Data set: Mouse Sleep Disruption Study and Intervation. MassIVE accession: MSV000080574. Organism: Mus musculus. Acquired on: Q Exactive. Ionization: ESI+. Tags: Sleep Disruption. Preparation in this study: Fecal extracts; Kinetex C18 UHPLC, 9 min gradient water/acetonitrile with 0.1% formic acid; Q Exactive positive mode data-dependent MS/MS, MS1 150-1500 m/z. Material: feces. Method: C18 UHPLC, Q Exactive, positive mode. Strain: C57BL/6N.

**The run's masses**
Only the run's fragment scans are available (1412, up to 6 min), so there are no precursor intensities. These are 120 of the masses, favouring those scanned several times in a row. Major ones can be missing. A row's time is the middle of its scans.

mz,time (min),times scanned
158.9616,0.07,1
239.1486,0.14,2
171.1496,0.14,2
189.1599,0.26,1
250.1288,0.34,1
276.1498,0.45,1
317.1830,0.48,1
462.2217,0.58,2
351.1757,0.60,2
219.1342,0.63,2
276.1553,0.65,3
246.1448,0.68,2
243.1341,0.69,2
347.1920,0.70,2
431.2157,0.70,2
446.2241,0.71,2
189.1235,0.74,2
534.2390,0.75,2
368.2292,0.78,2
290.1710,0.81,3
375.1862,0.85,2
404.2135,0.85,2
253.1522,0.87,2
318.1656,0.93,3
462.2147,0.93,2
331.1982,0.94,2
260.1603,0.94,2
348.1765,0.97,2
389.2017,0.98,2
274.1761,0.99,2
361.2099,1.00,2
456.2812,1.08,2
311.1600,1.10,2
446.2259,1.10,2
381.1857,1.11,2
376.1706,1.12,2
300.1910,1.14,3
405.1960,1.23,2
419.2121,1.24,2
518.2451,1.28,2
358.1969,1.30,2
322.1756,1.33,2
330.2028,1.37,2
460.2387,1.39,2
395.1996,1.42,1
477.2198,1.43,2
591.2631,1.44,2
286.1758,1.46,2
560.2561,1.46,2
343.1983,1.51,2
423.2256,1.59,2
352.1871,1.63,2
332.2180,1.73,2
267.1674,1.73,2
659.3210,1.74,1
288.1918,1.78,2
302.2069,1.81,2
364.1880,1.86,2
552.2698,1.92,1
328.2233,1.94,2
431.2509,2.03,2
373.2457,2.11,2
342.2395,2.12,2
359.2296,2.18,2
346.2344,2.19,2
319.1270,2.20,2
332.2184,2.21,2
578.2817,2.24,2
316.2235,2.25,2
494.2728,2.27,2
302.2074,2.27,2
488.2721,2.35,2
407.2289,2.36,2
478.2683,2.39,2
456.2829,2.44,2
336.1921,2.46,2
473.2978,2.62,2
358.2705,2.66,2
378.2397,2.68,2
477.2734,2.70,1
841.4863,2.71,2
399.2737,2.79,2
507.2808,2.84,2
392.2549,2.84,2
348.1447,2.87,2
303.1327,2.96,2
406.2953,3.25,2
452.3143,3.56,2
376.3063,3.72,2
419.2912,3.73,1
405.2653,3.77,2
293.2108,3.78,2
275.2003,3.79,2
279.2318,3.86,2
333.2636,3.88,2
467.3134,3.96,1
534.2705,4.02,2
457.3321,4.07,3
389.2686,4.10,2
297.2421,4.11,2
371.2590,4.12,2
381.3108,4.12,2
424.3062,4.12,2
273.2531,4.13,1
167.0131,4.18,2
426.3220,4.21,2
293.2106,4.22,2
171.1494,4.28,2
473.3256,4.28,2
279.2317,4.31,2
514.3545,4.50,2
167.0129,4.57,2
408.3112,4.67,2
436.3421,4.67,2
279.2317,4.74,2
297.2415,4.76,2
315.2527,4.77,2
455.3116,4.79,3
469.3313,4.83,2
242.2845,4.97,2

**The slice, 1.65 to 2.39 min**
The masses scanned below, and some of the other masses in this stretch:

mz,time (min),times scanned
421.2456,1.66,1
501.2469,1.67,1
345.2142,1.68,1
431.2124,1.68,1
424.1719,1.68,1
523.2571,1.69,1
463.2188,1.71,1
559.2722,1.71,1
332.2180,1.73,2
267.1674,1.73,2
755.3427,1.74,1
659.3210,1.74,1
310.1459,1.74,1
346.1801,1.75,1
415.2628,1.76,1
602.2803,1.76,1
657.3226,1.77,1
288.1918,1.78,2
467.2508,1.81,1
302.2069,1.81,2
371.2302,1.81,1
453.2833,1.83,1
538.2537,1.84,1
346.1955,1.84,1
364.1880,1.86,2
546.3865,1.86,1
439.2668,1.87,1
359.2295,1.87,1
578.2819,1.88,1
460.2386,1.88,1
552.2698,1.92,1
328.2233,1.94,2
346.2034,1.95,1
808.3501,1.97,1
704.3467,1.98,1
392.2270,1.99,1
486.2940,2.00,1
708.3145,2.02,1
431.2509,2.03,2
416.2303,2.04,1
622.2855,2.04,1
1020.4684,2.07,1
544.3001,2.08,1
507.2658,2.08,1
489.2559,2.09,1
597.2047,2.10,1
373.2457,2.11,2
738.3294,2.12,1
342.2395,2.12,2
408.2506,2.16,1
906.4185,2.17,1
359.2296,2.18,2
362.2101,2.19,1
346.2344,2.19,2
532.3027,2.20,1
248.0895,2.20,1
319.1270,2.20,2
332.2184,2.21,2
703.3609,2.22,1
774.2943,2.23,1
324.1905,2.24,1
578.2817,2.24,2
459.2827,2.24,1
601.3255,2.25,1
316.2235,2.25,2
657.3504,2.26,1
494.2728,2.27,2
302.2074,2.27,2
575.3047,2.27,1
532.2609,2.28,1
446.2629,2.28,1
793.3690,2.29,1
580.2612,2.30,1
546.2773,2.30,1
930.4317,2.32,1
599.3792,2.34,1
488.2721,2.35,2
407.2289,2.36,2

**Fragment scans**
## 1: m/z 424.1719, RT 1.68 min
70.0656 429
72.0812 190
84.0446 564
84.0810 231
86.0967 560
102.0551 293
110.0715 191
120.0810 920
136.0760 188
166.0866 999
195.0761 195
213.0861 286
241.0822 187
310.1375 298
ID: [M+H]+ of C19H25N3O8; a weak lead is Glu-Glu-Phe, NC(CCC(=O)O)C(=O)NC(CCC(=O)O)C(=O)NC(Cc1ccccc1)C(=O)O or something close to it. (p = 0.63). Class: Polypeptides.
Assigned peaks:
  70.0656 C4H8N+
  72.0812 C4H10N+
  84.0446 C4H6NO+
  84.0810 C5H10N+
  86.0967 C5H12N+
  102.0551 C4H8NO2+
  110.0715 C5H8N3+
  136.0760 C8H10NO+
  166.0866 C9H12NO2+
  195.0761 C9H11N2O3+
  213.0861 C9H13N2O4+
  241.0822 C10H13N2O5+ loss of C9H13NO3

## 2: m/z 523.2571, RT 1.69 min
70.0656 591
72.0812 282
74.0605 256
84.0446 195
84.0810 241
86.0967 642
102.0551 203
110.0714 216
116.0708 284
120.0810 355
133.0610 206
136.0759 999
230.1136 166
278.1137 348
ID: Low-mass fragments fit 116.0708 C5H10NO2+, 102.0551 C4H8NO2+, 86.0967 C5H12N+, 84.0810 C5H10N+, 84.0446 C4H6NO+, 74.0605 C3H8NO+, 72.0812 C4H10N+, 70.0656 C4H8N+. Formula: undetermined. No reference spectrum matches.

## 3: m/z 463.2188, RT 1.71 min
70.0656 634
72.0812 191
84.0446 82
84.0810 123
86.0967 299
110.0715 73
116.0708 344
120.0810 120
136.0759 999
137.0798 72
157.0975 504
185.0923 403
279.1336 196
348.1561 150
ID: Low-mass fragments fit 116.0708 C5H10NO2+, 86.0967 C5H12N+, 84.0810 C5H10N+, 84.0446 C4H6NO+, 72.0812 C4H10N+, 70.0656 C4H8N+. Tentative formulas, best first: C22H31N4O7+, score 0.11. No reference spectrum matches.

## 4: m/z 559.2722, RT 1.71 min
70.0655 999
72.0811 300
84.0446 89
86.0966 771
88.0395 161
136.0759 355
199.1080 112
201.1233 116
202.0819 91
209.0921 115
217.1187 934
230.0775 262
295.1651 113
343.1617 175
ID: C23H39N6O10+; most likely C23H38N6O10 as [M+H]+. No structure assigned. (p = 0.77).
Assigned peaks:
  70.0655 C4H8N+
  72.0811 C4H10N+
  84.0446 C4H6NO+
  86.0966 C5H12N+
  88.0395 C3H6NO2+
  136.0759 C8H10NO+
  199.1080 C9H15N2O3+
  201.1233 C9H17N2O3+
  202.0819 C7H12N3O4+
  209.0921 C10H13N2O3+
  230.0775 C8H12N3O5+

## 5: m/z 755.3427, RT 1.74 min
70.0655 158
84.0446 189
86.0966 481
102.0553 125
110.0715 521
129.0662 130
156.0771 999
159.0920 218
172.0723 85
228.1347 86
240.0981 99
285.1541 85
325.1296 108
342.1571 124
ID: Low-mass fragments fit 102.0553 C4H8NO2+, 86.0966 C5H12N+, 84.0446 C4H6NO+, 70.0655 C4H8N+. Formula: undetermined. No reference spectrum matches.

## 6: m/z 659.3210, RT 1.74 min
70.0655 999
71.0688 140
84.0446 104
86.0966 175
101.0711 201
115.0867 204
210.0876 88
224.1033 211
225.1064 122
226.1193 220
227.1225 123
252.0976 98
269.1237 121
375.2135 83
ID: Low-mass fragments fit 115.0867 C5H11N2O+, 101.0711 C4H9N2O+, 86.0966 C5H12N+, 84.0446 C4H6NO+, 70.0655 C4H8N+. Formula: undetermined. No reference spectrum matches.

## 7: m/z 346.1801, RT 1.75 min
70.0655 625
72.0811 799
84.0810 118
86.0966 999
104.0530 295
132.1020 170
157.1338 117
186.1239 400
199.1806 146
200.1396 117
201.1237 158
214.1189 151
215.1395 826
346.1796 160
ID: C15H28N3O4S+; most likely C15H27N3O4S as [M+H]+. No structure assigned. (p = 0.97).
Chance of each structure for C15H27N3O4S [M+H]+:
  Met-Pro-Val, CSCCC(N)C(=O)N1CCCC1C(=O)NC(C(=O)O)C(C)C, p=32%
  not listed, p=68%
Assigned peaks:
  70.0655 C4H8N+
  72.0811 C4H10N+
  84.0810 C5H10N+
  86.0966 C5H12N+
  104.0530 C4H10NS+
  132.1020 C6H14NO2+
  157.1338 C8H17N2O+ loss of C7H11NO3S
  186.1239 C8H16N3O2+ loss of C7H12O2S
  199.1806 C11H23N2O+ loss of C4H5NO3S
  200.1396 C9H18N3O2+ loss of C6H10O2S
  201.1237 C9H17N2O3+ loss of C6H11NOS
  214.1189 C9H16N3O3+ loss of C6H12OS
  215.1395 C10H19N2O3+ loss of C5H9NOS
  346.1796 C15H28N3O4S+ (precursor)

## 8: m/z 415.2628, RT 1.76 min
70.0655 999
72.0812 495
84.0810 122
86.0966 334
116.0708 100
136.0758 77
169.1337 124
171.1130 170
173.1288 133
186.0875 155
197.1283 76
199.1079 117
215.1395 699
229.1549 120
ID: Low-mass fragments fit 116.0708 C5H10NO2+, 86.0966 C5H12N+, 84.0810 C5H10N+, 72.0812 C4H10N+, 70.0655 C4H8N+. Tentative formulas, best first: C21H39N2O4S+, score 0.27. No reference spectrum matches.

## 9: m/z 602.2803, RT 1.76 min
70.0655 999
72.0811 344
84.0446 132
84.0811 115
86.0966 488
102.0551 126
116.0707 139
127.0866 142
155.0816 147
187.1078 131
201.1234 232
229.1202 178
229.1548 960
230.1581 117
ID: The ion is C24H40N7O11+. (p = 0.98). Class: Polypeptides.
Assigned peaks:
  70.0655 C4H8N+
  72.0811 C4H10N+
  84.0446 C4H6NO+
  84.0811 C5H10N+
  86.0966 C5H12N+
  102.0551 C4H8NO2+
  116.0707 C5H10NO2+
  127.0866 C6H11N2O+
  155.0816 C7H11N2O2+
  187.1078 C8H15N2O3+
  201.1234 C9H17N2O3+
  229.1548 C11H21N2O3+

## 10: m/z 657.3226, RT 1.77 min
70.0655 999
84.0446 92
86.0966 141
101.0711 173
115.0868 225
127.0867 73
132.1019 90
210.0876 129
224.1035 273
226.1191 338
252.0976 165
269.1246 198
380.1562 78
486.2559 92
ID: C27H45N8O11+; most likely C27H44N8O11 as [M+H]+. No structure assigned. (p = 0.94). Class: Polypeptides.
Assigned peaks:
  70.0655 C4H8N+
  84.0446 C4H6NO+
  86.0966 C5H12N+
  101.0711 C4H9N2O+
  115.0868 C5H11N2O+
  127.0867 C6H11N2O+
  132.1019 C6H14NO2+
  210.0876 C9H12N3O3+
  224.1035 C10H14N3O3+
  226.1191 C10H16N3O3+

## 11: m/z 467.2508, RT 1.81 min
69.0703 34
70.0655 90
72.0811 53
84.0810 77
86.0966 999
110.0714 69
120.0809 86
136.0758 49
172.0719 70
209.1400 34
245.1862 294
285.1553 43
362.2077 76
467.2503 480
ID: The ion is C22H35N4O7+. Another ion of the same compound would help confirm this. (p = 0.93).
Assigned peaks:
  70.0655 C4H8N+
  72.0811 C4H10N+
  84.0810 C5H10N+
  86.0966 C5H12N+
  110.0714 C5H8N3+
  136.0758 C8H10NO+
  172.0719 C6H10N3O3+
  245.1862 C12H25N2O3+
  285.1553 C12H21N4O4+ loss of C10H14O3
  362.2077 C19H28N3O4+ loss of C3H7NO3
  467.2503 C22H35N4O7+ (precursor)

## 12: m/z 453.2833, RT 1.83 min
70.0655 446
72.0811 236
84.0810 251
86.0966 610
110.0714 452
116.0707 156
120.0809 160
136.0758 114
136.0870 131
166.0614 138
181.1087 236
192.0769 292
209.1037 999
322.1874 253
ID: C21H37N6O5+; most likely C21H36N6O5 as [M+H]+. No structure assigned. (p = 0.87). Class: Polypeptides.
Assigned peaks:
  70.0655 C4H8N+
  72.0811 C4H10N+
  84.0810 C5H10N+
  86.0966 C5H12N+
  110.0714 C5H8N3+
  116.0707 C5H10NO2+
  136.0758 C8H10NO+
  136.0870 C7H10N3+
  166.0614 C7H8N3O2+
  181.1087 C8H13N4O+
  192.0769 C9H10N3O2+
  209.1037 C9H13N4O2+
  322.1874 C15H24N5O3+ loss of C6H13NO2

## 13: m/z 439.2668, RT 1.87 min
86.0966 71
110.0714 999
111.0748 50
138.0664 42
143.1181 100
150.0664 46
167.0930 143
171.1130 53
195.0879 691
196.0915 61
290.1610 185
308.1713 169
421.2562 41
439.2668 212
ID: C20H35N6O5+; most likely C20H34N6O5 as [M+H]+. No structure assigned. (p = 0.99). Class: Polypeptides.
Assigned peaks:
  86.0966 C5H12N+
  110.0714 C5H8N3+
  138.0664 C6H8N3O+
  143.1181 C7H15N2O+
  150.0664 C7H8N3O+
  167.0930 C7H11N4O+
  171.1130 C8H15N2O2+
  195.0879 C8H11N4O2+
  290.1610 C14H20N5O2+ loss of C6H15NO3
  308.1713 C14H22N5O3+ loss of C6H13NO2
  421.2562 C20H33N6O4+ loss of H2O
  439.2668 C20H35N6O5+ (precursor)

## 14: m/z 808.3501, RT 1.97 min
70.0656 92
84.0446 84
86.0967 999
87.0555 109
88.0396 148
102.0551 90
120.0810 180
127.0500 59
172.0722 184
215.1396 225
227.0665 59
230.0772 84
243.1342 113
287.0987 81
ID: Tentative composition C34H50N9O14+. (p = 0.54).
Assigned peaks:
  70.0656 C4H8N+
  84.0446 C4H6NO+
  86.0967 C5H12N+
  87.0555 C3H7N2O+
  88.0396 C3H6NO2+
  102.0551 C4H8NO2+
  127.0500 C5H7N2O2+
  172.0722 C6H10N3O3+
  215.1396 C10H19N2O3+

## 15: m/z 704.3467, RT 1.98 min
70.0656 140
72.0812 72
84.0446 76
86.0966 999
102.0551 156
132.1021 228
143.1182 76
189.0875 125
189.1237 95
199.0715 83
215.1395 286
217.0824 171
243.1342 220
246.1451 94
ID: C29H50N7O13+; most likely C29H49N7O13 as [M+H]+. No structure assigned. (p = 0.78).
Assigned peaks:
  70.0656 C4H8N+
  72.0812 C4H10N+
  84.0446 C4H6NO+
  86.0966 C5H12N+
  102.0551 C4H8NO2+
  132.1021 C6H14NO2+
  143.1182 C7H15N2O+
  189.1237 C8H17N2O3+
  215.1395 C10H19N2O3+

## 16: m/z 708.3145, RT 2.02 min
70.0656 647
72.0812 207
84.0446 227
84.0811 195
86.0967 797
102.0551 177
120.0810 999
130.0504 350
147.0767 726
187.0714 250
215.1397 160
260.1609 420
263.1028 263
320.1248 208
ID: Tentative composition C31H46N7O12+. A better scan would help confirm this. (p = 0.72).
Assigned peaks:
  70.0656 C4H8N+
  72.0812 C4H10N+
  84.0446 C4H6NO+
  84.0811 C5H10N+
  86.0967 C5H12N+
  102.0551 C4H8NO2+
  130.0504 C5H8NO3+
  147.0767 C5H11N2O3+
  187.0714 C7H11N2O4+
  215.1397 C10H19N2O3+

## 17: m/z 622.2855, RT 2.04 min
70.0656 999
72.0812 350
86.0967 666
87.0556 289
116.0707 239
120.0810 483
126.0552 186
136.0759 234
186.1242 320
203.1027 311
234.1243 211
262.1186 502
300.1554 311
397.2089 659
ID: Low-mass fragments fit 116.0707 C5H10NO2+, 87.0556 C3H7N2O+, 86.0967 C5H12N+, 72.0812 C4H10N+, 70.0656 C4H8N+. Formula: undetermined. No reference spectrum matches.

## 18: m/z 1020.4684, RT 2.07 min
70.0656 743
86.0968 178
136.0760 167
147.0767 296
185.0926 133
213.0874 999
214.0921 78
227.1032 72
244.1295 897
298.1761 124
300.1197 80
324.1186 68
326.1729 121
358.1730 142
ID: Low-mass fragments fit 86.0968 C5H12N+, 70.0656 C4H8N+. Formula: undetermined. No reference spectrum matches.

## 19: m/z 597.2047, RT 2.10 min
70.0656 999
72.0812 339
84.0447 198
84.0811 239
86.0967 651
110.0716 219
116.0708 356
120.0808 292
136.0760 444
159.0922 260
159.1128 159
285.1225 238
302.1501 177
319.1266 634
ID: Low-mass fragments fit 116.0708 C5H10NO2+, 86.0967 C5H12N+, 84.0811 C5H10N+, 84.0447 C4H6NO+, 72.0812 C4H10N+, 70.0656 C4H8N+. Formula: undetermined. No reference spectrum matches.

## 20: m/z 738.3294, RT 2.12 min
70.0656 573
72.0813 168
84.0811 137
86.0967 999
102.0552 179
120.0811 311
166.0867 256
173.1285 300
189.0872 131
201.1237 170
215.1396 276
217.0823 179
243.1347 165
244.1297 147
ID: Low-mass fragments fit 102.0552 C4H8NO2+, 86.0967 C5H12N+, 84.0811 C5H10N+, 72.0813 C4H10N+, 70.0656 C4H8N+. Formula: undetermined. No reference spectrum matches.

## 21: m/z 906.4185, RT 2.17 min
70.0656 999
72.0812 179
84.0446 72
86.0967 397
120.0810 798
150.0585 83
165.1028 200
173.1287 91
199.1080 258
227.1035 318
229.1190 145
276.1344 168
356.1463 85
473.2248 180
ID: Low-mass fragments fit 86.0967 C5H12N+, 84.0446 C4H6NO+, 72.0812 C4H10N+, 70.0656 C4H8N+. Formula: undetermined. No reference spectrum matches.

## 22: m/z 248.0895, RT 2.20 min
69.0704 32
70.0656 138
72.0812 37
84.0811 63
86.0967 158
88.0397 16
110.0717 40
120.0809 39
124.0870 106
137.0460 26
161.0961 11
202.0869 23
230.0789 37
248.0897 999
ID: Tentative composition C11H15NNaO4+. (p = 0.70).
Assigned peaks:
  69.0704 C5H9+ loss of C6H6NNaO4
  70.0656 C4H8N+ loss of C7H7NaO4
  72.0812 C4H10N+ loss of C7H5NaO4
  84.0811 C5H10N+ loss of C6H5NaO4
  86.0967 C5H12N+ loss of C6H3NaO4
  88.0397 C3H6NO2+ loss of C8H9NaO2
  161.0961 C11H13O+ loss of H2NNaO3
  230.0789 C11H13NNaO3+ loss of H2O
  248.0897 C11H15NNaO4+ (precursor)

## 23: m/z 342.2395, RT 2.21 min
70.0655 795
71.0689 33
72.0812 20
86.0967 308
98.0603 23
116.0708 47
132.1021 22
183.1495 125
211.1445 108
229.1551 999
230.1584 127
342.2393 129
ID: Neutral formula C17H31N3O4 ([M+H]+); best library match diprotin A, SMILES CCC(C)C(N)C(=O)N1CCCC1C(=O)NC(C(=O)O)C(C)CC. No standard was run, so an isomer is possible. Compound class: Organic acids and derivatives / Carboxylic acids and derivatives.
Assigned peaks:
  70.0655 C4H8N+
  72.0812 C4H10N+
  86.0967 C5H12N+
  98.0603 C5H8NO+
  116.0708 C5H10NO2+
  132.1021 C6H14NO2+
  183.1495 C10H19N2O+ loss of C7H13NO3
  211.1445 C11H19N2O2+ loss of C6H13NO2
  229.1551 C11H21N2O3+ loss of C6H11NO
  342.2393 C17H32N3O4+ (precursor)

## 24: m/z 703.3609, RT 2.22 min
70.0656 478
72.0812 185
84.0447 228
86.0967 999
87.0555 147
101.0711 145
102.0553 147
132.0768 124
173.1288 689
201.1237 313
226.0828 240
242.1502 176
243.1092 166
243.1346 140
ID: Low-mass fragments fit 102.0553 C4H8NO2+, 101.0711 C4H9N2O+, 87.0555 C3H7N2O+, 86.0967 C5H12N+, 84.0447 C4H6NO+, 72.0812 C4H10N+, 70.0656 C4H8N+. Formula: undetermined. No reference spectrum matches.

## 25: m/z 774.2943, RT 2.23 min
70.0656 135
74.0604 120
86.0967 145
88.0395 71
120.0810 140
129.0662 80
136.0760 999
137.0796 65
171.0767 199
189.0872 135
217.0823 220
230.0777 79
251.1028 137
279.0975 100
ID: Low-mass fragments fit 88.0395 C3H6NO2+, 86.0967 C5H12N+, 74.0604 C3H8NO+, 70.0656 C4H8N+. Formula: undetermined. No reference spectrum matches.

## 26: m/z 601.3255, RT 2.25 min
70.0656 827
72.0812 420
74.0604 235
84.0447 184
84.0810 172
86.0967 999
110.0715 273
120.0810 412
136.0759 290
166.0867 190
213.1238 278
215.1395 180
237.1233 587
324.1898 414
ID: Low-mass fragments fit 86.0967 C5H12N+, 84.0810 C5H10N+, 84.0447 C4H6NO+, 74.0604 C3H8NO+, 72.0812 C4H10N+, 70.0656 C4H8N+. Formula: undetermined. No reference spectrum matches.

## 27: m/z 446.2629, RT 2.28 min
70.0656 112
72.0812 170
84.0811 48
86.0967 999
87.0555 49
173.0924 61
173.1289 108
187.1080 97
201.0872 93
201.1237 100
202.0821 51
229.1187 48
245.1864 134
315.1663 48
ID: Low-mass fragments fit 86.0967 C5H12N+, 72.0812 C4H10N+, 70.0656 C4H8N+. Formula: undetermined. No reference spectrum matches.

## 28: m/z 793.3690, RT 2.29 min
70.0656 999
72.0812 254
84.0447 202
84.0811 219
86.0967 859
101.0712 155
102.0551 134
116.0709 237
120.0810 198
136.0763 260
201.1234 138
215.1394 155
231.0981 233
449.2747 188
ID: C33H54N8NaO13+; most likely C33H54N8O13 as [M+Na]+. No structure assigned. Another ion of the same compound would help confirm this. (p = 0.72).
Assigned peaks:
  70.0656 C4H8N+
  72.0812 C4H10N+
  84.0447 C4H6NO+
  84.0811 C5H10N+
  86.0967 C5H12N+
  101.0712 C4H9N2O+
  102.0551 C4H8NO2+
  116.0709 C5H10NO2+
  136.0763 C8H10NO+
  201.1234 C9H17N2O3+

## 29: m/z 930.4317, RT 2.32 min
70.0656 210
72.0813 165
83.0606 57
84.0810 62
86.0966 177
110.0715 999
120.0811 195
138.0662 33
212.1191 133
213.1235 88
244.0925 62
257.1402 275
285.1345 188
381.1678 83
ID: Low-mass fragments fit 86.0966 C5H12N+, 84.0810 C5H10N+, 83.0606 C4H7N2+, 72.0813 C4H10N+, 70.0656 C4H8N+. Formula: undetermined. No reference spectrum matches.

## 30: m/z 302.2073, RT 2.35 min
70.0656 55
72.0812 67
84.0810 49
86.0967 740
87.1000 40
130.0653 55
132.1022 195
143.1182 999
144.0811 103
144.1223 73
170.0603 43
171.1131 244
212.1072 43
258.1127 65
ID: C14H28N3O4+; most likely C14H27N3O4 as [M+H]+. No structure assigned. (p = 0.96).
Chance of each structure for C14H27N3O4 [M+H]+:
  Gly-Ile-Ile, CCC(C)C(NC(=O)C(NC(=O)CN)C(C)CC)C(=O)O, p=17%
  Gly-Leu-Ile, CCC(C)C(NC(=O)C(CC(C)C)NC(=O)CN)C(=O)O, p=5%
  Gly-Ile-Leu, CCC(C)C(NC(=O)CN)C(=O)NC(CC(C)C)C(=O)O, p=4%
  not listed, p=74%
Assigned peaks:
  70.0656 C4H8N+
  72.0812 C4H10N+
  84.0810 C5H10N+
  86.0967 C5H12N+
  130.0653 C9H8N+
  132.1022 C6H14NO2+ loss of C8H14N2O2
  143.1182 C7H15N2O+ loss of C7H13NO3
  144.0811 C10H10N+
  171.1131 C8H15N2O2+ loss of C6H13NO2

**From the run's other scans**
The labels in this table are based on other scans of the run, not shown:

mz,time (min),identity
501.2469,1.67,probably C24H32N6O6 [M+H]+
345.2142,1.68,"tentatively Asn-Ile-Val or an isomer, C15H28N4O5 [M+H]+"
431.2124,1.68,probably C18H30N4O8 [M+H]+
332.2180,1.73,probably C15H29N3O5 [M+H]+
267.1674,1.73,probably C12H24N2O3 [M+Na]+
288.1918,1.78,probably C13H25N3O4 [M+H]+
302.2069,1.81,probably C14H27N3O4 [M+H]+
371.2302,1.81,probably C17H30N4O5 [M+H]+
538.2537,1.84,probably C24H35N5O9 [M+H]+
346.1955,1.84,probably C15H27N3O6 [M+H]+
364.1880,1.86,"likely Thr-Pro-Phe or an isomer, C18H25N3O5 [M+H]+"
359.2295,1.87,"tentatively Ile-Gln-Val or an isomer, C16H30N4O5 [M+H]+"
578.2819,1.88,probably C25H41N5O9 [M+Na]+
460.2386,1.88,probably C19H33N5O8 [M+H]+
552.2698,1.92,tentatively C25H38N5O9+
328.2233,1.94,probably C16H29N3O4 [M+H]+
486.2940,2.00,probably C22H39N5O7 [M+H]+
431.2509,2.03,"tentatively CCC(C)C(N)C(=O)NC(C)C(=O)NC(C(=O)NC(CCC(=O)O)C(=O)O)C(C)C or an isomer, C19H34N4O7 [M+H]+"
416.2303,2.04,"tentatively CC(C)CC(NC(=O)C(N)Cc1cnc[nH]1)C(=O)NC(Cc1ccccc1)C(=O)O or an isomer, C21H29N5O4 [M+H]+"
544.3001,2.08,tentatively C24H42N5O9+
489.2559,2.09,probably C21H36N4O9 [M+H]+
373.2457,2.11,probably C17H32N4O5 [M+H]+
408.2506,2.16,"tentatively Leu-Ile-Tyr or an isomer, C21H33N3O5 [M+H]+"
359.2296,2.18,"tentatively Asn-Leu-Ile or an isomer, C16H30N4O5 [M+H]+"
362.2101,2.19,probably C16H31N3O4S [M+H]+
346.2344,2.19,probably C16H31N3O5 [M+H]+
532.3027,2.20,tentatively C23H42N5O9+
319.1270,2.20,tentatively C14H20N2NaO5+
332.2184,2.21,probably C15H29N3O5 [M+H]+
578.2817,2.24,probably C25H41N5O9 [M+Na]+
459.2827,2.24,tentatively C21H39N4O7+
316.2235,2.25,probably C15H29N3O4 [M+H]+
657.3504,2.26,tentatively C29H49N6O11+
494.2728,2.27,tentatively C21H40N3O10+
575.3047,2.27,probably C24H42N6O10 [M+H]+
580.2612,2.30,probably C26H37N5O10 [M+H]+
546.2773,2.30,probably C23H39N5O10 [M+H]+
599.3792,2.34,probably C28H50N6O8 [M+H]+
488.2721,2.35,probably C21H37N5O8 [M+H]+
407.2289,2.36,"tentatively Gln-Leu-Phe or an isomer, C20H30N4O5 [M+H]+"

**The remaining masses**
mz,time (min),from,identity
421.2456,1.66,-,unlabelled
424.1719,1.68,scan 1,"tentatively Glu-Glu-Phe or an isomer, C19H25N3O8 [M+H]+"
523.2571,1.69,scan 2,unlabelled
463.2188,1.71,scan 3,unlabelled
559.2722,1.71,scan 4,probably C23H38N6O10 [M+H]+
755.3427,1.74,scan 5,unlabelled
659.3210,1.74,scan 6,unlabelled
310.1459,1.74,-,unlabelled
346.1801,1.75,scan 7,probably C15H27N3O4S [M+H]+
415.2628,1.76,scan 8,unlabelled
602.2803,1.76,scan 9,C24H40N7O11+
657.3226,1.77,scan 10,probably C27H44N8O11 [M+H]+
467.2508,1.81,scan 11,probably C22H35N4O7+
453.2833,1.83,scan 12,probably C21H36N6O5 [M+H]+
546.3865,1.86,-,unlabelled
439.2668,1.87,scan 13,probably C20H34N6O5 [M+H]+
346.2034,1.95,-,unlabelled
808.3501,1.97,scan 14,tentatively C34H50N9O14+
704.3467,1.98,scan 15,probably C29H49N7O13 [M+H]+
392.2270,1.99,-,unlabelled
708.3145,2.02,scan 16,tentatively C31H46N7O12+
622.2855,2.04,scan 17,unlabelled
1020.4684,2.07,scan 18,unlabelled
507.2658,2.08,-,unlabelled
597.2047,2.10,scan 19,unlabelled
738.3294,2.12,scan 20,unlabelled
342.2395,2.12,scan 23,"putatively diprotin A or an isomer, C17H31N3O4 [M+H]+"
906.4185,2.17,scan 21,unlabelled
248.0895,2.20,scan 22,tentatively C11H15NNaO4+
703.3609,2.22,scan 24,unlabelled
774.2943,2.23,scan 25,unlabelled
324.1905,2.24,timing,probably [M+Na]+ of the molecule that gives 302.2074 (C14H27N3O4)
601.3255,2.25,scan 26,unlabelled
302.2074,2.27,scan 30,probably C14H27N3O4 [M+H]+
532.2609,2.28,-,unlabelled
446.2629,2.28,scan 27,unlabelled
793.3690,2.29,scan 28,probably C33H54N8O13 [M+Na]+
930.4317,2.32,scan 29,unlabelled

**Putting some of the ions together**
- At 2.27 min, 2 masses probably come from one molecule, C14H27N3O4: 302.2074 [M+H]+ and 324.1905 [M+Na]+.